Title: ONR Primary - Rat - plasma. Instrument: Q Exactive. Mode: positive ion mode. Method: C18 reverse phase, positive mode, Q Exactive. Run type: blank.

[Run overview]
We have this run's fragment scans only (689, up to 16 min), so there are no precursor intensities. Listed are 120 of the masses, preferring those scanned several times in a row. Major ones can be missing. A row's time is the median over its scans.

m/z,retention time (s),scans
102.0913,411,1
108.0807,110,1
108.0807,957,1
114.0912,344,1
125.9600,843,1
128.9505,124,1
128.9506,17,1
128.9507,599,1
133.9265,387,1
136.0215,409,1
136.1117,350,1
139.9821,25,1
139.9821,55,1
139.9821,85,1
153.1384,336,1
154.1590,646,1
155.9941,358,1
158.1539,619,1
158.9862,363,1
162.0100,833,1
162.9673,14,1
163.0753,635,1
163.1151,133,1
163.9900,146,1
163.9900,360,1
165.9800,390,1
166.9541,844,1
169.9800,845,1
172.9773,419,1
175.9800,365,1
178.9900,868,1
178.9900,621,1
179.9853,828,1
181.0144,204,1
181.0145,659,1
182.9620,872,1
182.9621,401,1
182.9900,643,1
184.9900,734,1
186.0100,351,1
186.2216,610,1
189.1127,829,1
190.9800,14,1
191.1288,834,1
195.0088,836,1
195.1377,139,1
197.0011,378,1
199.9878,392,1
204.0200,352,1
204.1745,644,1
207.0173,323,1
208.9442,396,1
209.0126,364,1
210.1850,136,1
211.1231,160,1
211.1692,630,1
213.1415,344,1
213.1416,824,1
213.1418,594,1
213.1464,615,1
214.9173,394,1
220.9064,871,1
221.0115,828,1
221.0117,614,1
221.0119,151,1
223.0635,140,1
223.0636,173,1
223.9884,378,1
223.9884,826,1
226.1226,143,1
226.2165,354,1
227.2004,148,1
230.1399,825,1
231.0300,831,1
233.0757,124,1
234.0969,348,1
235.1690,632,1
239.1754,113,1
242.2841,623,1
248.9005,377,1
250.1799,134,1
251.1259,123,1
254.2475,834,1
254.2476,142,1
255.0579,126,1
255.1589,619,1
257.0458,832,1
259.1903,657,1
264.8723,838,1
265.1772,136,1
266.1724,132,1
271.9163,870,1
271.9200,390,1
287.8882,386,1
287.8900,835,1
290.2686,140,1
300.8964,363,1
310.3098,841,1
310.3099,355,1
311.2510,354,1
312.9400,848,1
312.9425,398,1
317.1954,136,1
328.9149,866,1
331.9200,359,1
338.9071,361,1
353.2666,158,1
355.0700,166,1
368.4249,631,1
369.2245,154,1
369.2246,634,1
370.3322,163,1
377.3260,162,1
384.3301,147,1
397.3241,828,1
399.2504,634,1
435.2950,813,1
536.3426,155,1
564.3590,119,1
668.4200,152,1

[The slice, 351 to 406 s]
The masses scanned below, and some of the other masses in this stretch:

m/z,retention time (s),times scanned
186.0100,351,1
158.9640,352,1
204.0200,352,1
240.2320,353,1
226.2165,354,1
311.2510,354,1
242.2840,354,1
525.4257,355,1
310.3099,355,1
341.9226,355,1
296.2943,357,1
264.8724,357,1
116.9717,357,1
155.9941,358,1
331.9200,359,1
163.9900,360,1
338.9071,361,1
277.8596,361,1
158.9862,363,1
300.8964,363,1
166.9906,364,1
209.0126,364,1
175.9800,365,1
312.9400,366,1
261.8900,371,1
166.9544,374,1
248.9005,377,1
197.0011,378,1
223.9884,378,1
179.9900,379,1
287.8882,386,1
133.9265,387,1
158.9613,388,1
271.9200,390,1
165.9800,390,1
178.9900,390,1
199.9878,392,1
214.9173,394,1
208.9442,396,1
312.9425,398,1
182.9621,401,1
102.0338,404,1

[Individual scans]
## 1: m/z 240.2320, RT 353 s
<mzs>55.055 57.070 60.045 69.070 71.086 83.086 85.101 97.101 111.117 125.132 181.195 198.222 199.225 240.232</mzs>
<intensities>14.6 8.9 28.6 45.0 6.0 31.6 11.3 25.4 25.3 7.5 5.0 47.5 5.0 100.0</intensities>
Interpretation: The ion is C15H30NO+. (p = 1.00).
Fragment ions: 55.055: C4H7+ | 57.070: C4H9+ | 60.045: C2H6NO+ | 69.070: C5H9+ | 71.086: C5H11+ | 83.086: C6H11+ | 85.101: C6H13+ | 97.101: C7H13+ | 111.117: C8H15+ | 125.132: C9H17+ | 181.195: C13H25+ loss of C2H5NO | 198.222: C13H28N+ loss of C2H2O | 240.232: C15H30NO+ (precursor)

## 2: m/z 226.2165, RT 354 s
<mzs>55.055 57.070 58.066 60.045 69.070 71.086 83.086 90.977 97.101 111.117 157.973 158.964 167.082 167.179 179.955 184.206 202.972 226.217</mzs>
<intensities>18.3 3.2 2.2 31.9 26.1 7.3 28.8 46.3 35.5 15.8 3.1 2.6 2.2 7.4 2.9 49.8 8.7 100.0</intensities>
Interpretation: The ion is C14H28NO+. (p = 1.00).
Fragment ions: 55.055: C4H7+ | 57.070: C4H9+ | 58.066: C3H8N+ | 60.045: C2H6NO+ | 69.070: C5H9+ | 71.086: C5H11+ | 83.086: C6H11+ | 97.101: C7H13+ | 111.117: C8H15+ | 167.179: C12H23+ loss of C2H5NO | 184.206: C12H26N+ loss of C2H2O | 226.217: C14H28NO+ (precursor)

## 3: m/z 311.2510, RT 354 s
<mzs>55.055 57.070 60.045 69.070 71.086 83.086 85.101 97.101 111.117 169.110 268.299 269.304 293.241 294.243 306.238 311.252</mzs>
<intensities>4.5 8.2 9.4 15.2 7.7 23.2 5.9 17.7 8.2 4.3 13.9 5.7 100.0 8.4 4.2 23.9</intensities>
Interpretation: Losses from the precursor: H2O to 293.241.

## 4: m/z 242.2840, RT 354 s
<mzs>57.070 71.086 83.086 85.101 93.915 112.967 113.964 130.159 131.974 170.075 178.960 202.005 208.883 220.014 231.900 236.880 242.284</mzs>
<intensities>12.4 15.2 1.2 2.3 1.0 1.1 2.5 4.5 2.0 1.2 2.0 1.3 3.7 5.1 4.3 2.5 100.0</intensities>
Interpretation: The ion is C16H36N+. (p = 1.00). Class: Organonitrogen compounds.
Fragment ions: 57.070: C4H9+ | 71.086: C5H11+ | 83.086: C6H11+ | 85.101: C6H13+ | 130.159: C8H20N+ | 242.284: C16H36N+ (precursor)

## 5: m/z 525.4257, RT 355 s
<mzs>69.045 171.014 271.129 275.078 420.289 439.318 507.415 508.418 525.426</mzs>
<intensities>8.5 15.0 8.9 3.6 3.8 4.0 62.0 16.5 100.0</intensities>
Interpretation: Losses from the precursor: H2O to 507.415. Ranked ion formulas (unconfirmed): C30H57N2O5+, score 0.95. If right, neutral C30H56N2O5, [M+H]+. Assuming C30H57N2O5+: fragments: 507.415 C30H55N2O4+, 439.318 C24H43N2O5+, 271.129 C12H19N2O5+, 69.045 C3H5N2+.

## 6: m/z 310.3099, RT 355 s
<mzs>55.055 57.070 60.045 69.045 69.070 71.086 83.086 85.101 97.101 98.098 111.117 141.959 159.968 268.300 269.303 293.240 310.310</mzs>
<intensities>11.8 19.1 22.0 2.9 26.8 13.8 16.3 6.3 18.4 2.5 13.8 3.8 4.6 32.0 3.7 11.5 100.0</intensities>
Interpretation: The ion is C20H40NO+. (p = 1.00).
Fragment ions: 55.055: C4H7+ | 57.070: C4H9+ | 60.045: C2H6NO+ | 69.070: C5H9+ | 71.086: C5H11+ | 83.086: C6H11+ | 85.101: C6H13+ | 97.101: C7H13+ | 111.117: C8H15+ | 268.300: C18H38N+ loss of C2H2O | 310.310: C20H40NO+ (precursor)

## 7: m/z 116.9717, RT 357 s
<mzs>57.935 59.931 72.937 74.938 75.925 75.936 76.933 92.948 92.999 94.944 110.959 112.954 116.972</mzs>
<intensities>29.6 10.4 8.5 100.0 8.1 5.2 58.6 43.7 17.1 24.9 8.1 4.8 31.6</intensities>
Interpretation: Reads as inorganic or metal-containing ion. (p = 0.80)

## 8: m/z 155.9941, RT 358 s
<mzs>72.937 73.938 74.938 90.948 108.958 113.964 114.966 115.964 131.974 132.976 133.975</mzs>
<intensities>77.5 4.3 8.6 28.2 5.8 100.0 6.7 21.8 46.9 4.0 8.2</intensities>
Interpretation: Reads as inorganic or metal-containing ion. (p = 0.80)

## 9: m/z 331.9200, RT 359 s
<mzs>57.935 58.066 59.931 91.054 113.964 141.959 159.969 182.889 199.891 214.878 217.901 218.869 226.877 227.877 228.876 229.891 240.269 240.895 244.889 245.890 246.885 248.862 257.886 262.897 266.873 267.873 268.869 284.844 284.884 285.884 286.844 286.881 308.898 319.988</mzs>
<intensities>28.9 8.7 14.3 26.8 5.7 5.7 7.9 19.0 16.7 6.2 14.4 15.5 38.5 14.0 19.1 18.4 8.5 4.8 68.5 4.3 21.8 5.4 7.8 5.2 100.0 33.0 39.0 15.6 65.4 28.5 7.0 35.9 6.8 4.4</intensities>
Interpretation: Reads as inorganic or metal-containing ion. (p = 0.80)

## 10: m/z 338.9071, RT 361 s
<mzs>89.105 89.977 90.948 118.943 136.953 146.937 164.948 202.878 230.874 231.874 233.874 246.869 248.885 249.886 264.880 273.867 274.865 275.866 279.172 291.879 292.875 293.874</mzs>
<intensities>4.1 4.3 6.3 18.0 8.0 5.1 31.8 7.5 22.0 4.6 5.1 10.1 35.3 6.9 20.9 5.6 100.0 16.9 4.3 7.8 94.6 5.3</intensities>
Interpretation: Reads as inorganic or metal-containing ion. (p = 0.80)

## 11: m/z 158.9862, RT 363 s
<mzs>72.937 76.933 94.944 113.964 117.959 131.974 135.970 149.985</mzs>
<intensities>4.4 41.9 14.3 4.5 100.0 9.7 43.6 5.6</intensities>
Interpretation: Reads as inorganic or metal-containing ion. (p = 0.80)

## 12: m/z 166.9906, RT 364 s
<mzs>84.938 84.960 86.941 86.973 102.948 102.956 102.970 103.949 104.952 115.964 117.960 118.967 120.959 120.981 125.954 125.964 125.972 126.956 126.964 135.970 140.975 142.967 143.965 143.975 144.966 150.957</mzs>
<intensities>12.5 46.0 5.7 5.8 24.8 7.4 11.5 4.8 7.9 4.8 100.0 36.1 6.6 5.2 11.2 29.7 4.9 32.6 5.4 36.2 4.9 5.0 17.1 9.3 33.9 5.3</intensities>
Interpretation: Reads as inorganic or metal-containing ion. (p = 0.80)

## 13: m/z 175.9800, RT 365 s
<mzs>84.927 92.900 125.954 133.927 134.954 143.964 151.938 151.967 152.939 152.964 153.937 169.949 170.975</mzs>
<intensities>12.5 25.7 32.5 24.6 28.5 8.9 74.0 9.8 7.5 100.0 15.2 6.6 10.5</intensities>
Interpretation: Reads as inorganic or metal-containing ion. (p = 0.80)

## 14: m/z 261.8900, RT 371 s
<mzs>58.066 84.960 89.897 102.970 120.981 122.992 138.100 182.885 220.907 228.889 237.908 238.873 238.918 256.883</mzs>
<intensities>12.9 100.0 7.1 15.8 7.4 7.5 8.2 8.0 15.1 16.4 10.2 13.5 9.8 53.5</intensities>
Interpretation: Reads as inorganic or metal-containing ion. (p = 0.80)

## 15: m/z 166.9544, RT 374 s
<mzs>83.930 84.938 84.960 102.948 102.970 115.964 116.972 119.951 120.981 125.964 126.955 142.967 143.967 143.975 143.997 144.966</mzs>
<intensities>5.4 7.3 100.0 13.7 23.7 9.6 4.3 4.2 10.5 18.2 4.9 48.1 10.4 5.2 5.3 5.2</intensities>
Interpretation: Reads as inorganic or metal-containing ion. (p = 0.80)

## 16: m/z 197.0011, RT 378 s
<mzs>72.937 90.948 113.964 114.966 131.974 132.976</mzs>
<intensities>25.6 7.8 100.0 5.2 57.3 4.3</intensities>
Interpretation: Reads as inorganic or metal-containing ion. (p = 0.80)

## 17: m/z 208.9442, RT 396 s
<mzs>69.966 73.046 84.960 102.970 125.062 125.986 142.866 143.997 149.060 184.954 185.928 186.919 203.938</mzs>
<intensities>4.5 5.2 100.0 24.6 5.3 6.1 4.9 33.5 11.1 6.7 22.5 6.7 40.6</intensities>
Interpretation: Reads as inorganic or metal-containing ion. (p = 0.80)

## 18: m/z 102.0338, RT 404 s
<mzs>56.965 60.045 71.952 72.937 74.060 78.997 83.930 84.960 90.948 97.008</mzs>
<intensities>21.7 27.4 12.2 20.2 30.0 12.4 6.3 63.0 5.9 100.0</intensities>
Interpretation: No annotation.

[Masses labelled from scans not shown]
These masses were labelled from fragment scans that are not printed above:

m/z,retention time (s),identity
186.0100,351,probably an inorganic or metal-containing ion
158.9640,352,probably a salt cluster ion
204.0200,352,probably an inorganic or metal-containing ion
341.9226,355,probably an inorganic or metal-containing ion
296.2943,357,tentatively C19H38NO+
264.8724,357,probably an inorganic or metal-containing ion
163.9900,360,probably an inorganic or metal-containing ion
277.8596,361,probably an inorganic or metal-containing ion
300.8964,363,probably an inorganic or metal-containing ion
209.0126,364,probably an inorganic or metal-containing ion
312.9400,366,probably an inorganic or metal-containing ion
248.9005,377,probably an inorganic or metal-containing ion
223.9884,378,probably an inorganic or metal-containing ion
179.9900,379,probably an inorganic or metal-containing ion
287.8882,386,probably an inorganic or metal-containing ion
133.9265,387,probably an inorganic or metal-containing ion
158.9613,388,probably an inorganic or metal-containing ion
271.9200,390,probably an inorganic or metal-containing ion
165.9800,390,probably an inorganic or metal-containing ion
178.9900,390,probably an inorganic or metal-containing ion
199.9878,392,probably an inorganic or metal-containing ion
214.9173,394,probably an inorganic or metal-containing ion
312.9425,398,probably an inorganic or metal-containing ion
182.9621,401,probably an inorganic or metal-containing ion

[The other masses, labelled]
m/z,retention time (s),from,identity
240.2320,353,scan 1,C15H30NO+
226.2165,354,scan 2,C14H28NO+
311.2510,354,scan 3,unknown
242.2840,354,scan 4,C16H36N+
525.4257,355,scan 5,unknown
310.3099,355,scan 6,C20H40NO+
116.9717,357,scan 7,probably an inorganic or metal-containing ion
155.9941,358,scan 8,probably an inorganic or metal-containing ion
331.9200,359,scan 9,probably an inorganic or metal-containing ion
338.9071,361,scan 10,probably an inorganic or metal-containing ion
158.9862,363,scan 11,probably an inorganic or metal-containing ion
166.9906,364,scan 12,probably an inorganic or metal-containing ion
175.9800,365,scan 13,probably an inorganic or metal-containing ion
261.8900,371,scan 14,probably an inorganic or metal-containing ion
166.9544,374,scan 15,probably an inorganic or metal-containing ion
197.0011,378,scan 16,probably an inorganic or metal-containing ion
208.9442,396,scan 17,probably an inorganic or metal-containing ion
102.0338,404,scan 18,unknown